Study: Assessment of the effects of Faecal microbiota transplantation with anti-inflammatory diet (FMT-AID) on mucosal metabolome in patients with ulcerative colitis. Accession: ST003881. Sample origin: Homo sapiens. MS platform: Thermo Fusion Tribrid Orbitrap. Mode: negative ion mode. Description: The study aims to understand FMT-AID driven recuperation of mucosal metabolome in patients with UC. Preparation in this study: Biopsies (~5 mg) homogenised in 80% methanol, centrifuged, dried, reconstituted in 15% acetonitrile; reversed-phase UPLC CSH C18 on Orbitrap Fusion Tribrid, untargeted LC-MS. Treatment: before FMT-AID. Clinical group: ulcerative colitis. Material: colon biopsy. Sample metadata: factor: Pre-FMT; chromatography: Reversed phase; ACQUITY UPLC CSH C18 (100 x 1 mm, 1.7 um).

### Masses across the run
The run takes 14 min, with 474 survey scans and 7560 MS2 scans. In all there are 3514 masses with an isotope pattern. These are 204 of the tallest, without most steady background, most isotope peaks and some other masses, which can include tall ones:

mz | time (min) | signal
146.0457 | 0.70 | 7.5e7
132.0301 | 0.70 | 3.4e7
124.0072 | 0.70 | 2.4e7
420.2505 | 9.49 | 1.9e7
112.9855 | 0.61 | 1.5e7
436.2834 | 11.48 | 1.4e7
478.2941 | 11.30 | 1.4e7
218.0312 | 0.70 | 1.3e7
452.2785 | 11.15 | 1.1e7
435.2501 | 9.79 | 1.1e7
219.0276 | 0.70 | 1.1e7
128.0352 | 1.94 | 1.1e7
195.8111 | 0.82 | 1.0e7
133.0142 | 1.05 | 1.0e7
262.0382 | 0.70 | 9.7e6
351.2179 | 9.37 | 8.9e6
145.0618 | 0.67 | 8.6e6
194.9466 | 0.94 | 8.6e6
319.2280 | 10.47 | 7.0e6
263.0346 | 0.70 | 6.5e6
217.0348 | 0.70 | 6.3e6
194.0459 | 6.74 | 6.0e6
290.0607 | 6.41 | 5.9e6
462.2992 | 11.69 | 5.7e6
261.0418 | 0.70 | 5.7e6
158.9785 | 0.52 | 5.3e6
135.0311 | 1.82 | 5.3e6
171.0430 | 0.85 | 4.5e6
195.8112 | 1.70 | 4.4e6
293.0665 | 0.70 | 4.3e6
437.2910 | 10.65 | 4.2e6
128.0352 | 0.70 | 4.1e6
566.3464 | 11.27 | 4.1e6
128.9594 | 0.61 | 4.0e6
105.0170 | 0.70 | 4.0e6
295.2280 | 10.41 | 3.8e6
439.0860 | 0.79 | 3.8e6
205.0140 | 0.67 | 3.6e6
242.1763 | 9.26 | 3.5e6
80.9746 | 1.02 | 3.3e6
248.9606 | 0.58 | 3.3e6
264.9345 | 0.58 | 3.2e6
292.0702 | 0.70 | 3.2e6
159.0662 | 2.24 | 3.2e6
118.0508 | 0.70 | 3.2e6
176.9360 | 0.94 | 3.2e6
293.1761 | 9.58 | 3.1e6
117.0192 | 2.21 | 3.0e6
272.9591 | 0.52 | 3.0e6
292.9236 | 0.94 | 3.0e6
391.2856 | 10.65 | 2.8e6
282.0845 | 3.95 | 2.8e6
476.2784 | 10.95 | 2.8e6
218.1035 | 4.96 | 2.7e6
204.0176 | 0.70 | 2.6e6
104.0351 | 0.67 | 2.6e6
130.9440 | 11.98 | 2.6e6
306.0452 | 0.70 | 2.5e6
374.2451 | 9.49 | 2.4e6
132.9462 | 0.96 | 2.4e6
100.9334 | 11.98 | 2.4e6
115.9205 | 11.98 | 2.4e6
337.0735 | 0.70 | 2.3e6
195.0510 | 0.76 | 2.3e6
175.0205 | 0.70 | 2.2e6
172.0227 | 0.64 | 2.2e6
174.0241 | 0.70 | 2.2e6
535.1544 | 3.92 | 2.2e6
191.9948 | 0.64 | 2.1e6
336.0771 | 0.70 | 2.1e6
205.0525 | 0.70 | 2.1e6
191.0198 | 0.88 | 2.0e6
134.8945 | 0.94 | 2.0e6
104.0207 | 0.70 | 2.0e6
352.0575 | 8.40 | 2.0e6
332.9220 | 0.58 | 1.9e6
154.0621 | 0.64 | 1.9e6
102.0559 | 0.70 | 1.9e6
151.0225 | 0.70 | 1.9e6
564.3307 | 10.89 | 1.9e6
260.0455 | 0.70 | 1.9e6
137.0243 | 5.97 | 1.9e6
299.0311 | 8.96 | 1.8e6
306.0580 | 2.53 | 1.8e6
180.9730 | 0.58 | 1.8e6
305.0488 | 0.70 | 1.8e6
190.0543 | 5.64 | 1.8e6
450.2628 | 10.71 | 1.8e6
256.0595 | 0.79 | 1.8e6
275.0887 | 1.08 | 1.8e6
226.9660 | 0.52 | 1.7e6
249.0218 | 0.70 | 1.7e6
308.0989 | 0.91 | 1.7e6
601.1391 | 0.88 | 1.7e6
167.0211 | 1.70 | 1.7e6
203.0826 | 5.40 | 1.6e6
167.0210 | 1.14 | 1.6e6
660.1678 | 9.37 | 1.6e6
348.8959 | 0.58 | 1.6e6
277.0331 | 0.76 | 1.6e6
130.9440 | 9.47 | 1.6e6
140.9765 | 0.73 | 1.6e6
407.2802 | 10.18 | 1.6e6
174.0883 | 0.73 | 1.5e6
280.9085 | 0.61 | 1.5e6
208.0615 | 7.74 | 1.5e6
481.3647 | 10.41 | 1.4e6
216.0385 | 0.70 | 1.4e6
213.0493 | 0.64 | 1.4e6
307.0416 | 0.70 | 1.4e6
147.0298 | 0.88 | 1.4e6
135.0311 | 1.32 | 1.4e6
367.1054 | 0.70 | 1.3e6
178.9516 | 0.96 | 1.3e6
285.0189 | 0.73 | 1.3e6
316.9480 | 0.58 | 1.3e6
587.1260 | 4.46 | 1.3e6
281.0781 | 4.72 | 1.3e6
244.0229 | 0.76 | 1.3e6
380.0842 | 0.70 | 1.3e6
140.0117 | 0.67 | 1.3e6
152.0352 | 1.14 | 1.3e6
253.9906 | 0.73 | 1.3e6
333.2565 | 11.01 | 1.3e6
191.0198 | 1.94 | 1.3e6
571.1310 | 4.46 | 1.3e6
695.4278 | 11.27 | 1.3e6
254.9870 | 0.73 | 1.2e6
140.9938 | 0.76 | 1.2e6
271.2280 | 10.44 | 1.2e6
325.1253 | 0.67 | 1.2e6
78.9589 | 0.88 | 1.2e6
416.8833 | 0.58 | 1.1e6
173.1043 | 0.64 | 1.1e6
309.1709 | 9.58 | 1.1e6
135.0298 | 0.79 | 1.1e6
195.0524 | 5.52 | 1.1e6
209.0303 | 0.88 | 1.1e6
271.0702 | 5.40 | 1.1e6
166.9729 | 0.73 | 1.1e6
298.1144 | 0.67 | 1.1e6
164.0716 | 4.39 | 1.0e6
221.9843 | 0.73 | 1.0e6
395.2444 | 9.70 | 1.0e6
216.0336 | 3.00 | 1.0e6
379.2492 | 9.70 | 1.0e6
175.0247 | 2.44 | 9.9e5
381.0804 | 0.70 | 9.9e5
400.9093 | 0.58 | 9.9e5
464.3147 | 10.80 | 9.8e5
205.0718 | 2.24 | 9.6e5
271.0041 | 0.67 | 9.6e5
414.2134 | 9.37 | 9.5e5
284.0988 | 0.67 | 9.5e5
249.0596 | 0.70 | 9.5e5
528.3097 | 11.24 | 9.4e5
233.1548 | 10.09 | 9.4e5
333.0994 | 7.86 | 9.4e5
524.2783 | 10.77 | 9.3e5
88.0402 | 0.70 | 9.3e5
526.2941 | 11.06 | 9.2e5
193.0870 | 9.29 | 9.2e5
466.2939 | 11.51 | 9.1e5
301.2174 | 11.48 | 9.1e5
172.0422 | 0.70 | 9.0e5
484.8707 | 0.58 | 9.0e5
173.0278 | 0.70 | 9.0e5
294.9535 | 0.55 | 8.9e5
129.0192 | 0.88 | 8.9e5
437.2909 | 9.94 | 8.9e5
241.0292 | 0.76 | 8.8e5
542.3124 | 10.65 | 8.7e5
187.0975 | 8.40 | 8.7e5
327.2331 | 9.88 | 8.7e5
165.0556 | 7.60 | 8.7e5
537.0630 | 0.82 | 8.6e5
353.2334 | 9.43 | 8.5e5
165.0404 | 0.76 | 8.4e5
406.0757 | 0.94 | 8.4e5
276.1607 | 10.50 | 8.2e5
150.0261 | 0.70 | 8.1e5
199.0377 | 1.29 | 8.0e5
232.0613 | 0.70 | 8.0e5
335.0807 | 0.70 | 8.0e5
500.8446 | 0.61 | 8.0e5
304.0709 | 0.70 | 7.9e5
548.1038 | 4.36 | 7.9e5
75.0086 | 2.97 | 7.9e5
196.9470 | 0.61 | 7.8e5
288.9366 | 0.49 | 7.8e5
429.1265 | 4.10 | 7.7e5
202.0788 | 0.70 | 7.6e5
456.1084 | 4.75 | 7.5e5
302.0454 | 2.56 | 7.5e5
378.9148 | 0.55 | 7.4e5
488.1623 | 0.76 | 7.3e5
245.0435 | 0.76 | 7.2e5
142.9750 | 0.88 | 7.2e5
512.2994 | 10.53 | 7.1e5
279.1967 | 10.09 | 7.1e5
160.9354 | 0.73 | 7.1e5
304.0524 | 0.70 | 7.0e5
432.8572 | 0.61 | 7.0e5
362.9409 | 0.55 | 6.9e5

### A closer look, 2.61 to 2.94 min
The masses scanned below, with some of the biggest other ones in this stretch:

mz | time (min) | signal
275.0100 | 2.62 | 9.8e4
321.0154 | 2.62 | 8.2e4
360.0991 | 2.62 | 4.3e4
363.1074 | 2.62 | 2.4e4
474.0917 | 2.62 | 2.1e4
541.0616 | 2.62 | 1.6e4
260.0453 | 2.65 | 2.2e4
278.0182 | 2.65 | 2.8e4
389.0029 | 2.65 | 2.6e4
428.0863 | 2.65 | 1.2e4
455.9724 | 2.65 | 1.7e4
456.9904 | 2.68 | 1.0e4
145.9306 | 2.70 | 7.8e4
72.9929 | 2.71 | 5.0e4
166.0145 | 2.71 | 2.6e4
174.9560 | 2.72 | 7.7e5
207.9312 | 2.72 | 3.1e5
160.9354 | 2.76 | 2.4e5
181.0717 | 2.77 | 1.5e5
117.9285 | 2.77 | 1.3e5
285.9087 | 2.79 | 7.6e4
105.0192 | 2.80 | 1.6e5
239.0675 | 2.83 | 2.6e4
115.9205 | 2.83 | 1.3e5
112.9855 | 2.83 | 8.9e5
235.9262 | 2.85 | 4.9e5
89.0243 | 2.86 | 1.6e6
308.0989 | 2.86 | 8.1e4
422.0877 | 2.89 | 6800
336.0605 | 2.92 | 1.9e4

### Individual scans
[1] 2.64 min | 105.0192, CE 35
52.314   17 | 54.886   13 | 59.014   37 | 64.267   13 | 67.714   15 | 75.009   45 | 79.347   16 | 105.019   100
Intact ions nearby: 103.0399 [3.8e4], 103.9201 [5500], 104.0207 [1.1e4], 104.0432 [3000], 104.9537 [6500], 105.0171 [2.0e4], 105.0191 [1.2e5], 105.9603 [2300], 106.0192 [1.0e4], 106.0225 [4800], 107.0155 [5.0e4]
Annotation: Composition C3H5O4-; not identified further. Estimated probability 0.99. Likely class: Organooxygen compounds.
Peak assignments:
59.014 = C2H3O2- loss of CH2O2
75.009 = C2H3O3- loss of CH2O
105.019 = C3H5O4- (precursor)

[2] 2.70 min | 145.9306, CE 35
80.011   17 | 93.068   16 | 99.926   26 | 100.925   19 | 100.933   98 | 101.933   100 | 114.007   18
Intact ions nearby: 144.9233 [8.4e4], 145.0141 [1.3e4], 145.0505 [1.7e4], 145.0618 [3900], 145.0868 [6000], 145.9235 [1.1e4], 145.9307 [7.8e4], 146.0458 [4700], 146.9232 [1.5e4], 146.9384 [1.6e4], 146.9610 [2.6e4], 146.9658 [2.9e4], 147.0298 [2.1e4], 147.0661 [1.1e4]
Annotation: Likely inorganic or metal-containing ion. Estimated probability 0.80.

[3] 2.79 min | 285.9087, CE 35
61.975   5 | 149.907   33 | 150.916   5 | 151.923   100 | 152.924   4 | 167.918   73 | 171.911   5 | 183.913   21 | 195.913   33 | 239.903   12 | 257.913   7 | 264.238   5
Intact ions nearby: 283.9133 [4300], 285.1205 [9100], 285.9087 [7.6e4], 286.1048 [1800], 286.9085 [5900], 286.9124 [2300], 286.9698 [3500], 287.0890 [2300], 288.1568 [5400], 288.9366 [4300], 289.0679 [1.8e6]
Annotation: Likely inorganic or metal-containing ion. Estimated probability 0.80.

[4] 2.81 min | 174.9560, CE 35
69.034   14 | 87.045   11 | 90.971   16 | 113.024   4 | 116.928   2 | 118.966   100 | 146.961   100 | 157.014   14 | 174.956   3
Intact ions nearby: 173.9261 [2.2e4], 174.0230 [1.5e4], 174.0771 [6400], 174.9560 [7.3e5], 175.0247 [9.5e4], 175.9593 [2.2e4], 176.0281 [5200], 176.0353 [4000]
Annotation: Probably not a sample metabolite as such: calcium adduct ion, CaC3H3O6-. Estimated probability 0.89.

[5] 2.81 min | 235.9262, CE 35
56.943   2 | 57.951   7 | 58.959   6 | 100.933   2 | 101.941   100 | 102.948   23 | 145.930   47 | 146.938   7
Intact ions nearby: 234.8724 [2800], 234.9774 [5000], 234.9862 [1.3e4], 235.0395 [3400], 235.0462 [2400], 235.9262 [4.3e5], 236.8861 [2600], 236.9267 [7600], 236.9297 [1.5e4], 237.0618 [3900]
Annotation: Likely inorganic or metal-containing ion. Estimated probability 0.80.

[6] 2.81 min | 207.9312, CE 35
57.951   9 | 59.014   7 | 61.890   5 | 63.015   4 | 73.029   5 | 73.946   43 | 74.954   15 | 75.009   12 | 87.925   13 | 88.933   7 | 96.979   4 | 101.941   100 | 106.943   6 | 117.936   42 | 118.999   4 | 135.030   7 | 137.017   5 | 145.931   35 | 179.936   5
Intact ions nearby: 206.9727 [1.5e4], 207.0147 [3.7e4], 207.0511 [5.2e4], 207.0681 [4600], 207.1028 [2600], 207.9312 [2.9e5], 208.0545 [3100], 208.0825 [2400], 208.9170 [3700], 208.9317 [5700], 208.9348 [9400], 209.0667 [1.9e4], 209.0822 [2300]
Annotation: Likely inorganic or metal-containing ion. Estimated probability 0.80.

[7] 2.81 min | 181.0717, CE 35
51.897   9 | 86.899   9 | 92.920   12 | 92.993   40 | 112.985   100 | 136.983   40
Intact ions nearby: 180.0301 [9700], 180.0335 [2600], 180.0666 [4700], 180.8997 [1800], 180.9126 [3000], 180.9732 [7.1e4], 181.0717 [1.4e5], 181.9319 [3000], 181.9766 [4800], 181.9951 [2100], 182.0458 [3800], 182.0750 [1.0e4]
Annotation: Best ion formula, uncertain: C6H13O6-. Much of the strong signal is not assigned to this ion.

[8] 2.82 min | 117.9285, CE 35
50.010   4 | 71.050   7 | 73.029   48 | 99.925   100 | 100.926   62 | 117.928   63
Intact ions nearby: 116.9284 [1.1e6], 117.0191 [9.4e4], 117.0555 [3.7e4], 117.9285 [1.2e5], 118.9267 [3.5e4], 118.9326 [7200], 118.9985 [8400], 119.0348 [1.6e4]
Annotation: Likely inorganic or metal-containing ion. Estimated probability 0.80.

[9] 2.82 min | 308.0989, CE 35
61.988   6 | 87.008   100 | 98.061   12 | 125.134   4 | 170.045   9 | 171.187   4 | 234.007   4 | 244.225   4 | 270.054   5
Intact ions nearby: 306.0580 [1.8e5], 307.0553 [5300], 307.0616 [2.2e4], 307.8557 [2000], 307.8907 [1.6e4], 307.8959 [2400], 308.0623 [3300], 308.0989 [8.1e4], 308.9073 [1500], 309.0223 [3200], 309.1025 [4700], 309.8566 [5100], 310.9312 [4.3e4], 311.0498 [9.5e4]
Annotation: Tentatively N-acetylneuraminate, CC(=O)NC1C(O)CC(O)(C(=O)O)OC1C(O)C(O)CO (C11H19NO9, [M-H]-). Estimated probability 0.52. Likely class: Organooxygen compounds.
Possible structures for C11H19NO9 [M-H]- (probability):
N-acetylneuraminate, CC(=O)NC1C(O)CC(O)(C(=O)O)OC1C(O)C(O)CO (52%)
Aceneuramic acid, CC(=O)NC(C(O)CC(=O)C(=O)O)C(O)C(O)C(O)CO (8%)
none of these (40%)
Peak assignments:
87.008 = C3H3O3-
98.061 = C5H8NO-
170.045 = C7H8NO4-

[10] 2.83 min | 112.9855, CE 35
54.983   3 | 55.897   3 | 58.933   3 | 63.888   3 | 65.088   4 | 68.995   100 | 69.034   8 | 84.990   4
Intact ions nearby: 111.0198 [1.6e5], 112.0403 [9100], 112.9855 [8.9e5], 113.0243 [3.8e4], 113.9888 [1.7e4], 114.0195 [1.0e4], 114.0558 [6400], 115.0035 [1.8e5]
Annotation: [M-H]- of C2HF3O2, probably Trifluoroacetic acid, O=C(O)C(F)(F)F. Estimated probability 0.81. Likely class: Carboxylic acids and derivatives.
Possible structures for C2HF3O2 [M-H]- (probability):
Trifluoroacetic acid, O=C(O)C(F)(F)F (81%)
none of these (19%)
Peak assignments:
68.995 = CF3- loss of CO2
84.990 = CF3O- loss of CO

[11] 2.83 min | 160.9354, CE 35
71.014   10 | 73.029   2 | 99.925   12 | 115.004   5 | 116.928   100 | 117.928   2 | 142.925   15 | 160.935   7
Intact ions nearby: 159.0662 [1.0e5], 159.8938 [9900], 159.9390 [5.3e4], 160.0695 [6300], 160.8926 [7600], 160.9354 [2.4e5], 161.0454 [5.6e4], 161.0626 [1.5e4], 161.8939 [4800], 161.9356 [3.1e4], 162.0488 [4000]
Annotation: Probably not a sample metabolite as such: iron adduct ion, FeCH3N3OS-. Estimated probability 0.95.

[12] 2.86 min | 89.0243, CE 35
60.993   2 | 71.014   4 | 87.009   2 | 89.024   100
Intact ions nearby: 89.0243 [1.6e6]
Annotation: [M-H]- of C3H6O3, probably Lactic acid, CC(O)C(=O)O. Estimated probability 0.87.
Possible structures for C3H6O3 [M-H]- (probability):
Lactic acid, CC(O)C(=O)O (87%)
Dihydroxyacetone, O=C(CO)CO (6%)
none of these (7%)
Peak assignments:
60.993 = CHO3- loss of C2H4
71.014 = C3H3O2- loss of H2O
89.024 = C3H5O3- (precursor)

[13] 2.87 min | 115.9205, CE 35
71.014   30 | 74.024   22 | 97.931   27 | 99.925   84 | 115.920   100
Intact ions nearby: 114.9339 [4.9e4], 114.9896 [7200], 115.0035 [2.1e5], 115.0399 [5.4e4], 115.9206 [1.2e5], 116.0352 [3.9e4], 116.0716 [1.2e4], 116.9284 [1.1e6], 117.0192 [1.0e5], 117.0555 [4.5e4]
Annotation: Likely inorganic or metal-containing ion. Estimated probability 0.80.

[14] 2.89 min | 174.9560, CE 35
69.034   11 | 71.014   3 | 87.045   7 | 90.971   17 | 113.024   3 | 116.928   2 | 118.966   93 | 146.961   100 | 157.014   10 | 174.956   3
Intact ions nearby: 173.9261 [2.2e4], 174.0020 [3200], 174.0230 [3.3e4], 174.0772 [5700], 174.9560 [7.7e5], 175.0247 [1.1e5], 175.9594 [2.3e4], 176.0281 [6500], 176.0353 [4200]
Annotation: Probably not a sample metabolite as such: calcium adduct ion, CaC3H3O6-. Estimated probability 0.89.

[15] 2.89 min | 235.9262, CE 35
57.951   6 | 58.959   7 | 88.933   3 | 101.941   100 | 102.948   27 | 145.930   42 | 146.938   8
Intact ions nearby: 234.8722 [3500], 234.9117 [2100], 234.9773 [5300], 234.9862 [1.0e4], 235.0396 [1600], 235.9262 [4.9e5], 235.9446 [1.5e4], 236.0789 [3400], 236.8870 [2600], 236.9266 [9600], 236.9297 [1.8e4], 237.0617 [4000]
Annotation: Likely inorganic or metal-containing ion. Estimated probability 0.80.

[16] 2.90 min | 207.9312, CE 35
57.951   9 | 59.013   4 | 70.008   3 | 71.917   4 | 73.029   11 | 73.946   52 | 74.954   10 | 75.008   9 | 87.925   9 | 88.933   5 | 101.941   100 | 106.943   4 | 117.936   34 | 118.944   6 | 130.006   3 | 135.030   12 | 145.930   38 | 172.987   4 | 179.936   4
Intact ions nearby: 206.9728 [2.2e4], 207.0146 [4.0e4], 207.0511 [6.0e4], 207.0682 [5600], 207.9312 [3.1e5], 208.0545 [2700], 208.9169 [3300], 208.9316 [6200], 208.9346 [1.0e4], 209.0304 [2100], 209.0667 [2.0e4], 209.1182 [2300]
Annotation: Likely inorganic or metal-containing ion. Estimated probability 0.80.

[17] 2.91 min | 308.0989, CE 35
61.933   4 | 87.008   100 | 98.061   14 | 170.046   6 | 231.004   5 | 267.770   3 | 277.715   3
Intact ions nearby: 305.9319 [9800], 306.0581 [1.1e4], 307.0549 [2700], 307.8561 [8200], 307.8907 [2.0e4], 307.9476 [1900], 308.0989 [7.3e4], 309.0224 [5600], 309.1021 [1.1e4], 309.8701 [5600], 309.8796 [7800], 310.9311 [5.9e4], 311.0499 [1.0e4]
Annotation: Tentatively N-acetylneuraminate, CC(=O)NC1C(O)CC(O)(C(=O)O)OC1C(O)C(O)CO (C11H19NO9, [M-H]-). Estimated probability 0.52.
Possible structures for C11H19NO9 [M-H]- (probability):
N-acetylneuraminate, CC(=O)NC1C(O)CC(O)(C(=O)O)OC1C(O)C(O)CO (52%)
Aceneuramic acid, CC(=O)NC(C(O)CC(=O)C(=O)O)C(O)C(O)C(O)CO (8%)
none of these (40%)
Peak assignments:
87.008 = C3H3O3-
98.061 = C5H8NO-
170.046 = C7H8NO4-

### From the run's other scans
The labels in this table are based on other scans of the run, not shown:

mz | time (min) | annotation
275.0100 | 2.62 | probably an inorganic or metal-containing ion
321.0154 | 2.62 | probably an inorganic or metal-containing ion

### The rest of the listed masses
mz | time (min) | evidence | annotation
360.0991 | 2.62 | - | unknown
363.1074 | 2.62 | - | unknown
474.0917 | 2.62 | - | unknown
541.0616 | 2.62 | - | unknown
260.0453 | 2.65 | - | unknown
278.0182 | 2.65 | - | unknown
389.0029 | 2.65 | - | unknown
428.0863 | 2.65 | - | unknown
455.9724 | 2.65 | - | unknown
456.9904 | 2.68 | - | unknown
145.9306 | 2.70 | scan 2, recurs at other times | probably an inorganic or metal-containing ion (perhaps background, or a peak's tail)
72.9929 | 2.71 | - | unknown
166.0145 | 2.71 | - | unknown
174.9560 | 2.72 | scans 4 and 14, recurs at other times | probably a calcium adduct ion (perhaps background, or a peak's tail)
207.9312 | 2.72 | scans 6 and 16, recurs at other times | probably an inorganic or metal-containing ion (perhaps background, or a peak's tail)
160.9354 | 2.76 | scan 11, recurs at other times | probably an iron adduct ion (perhaps background, or a peak's tail)
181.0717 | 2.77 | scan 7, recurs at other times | tentatively C6H13O6- (the spectrum may be mixed) (perhaps background, or a peak's tail)
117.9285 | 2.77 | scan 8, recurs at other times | probably an inorganic or metal-containing ion (perhaps background, or a peak's tail)
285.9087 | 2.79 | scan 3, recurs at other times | probably an inorganic or metal-containing ion (perhaps background, or a peak's tail)
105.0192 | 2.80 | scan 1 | C3H5O4-
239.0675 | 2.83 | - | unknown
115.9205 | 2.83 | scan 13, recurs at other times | probably an inorganic or metal-containing ion (perhaps background, or a peak's tail)
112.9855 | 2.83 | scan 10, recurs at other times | likely Trifluoroacetic acid, C2HF3O2 [M-H]-, usually a lab contaminant (perhaps background, or a peak's tail)
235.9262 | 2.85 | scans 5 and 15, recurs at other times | probably an inorganic or metal-containing ion (perhaps background, or a peak's tail)
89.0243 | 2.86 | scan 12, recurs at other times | likely Lactic acid, C3H6O3 [M-H]- (perhaps background, or a peak's tail)
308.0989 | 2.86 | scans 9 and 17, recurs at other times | tentatively N-acetylneuraminate, C11H19NO9 [M-H]- (perhaps background, or a peak's tail)
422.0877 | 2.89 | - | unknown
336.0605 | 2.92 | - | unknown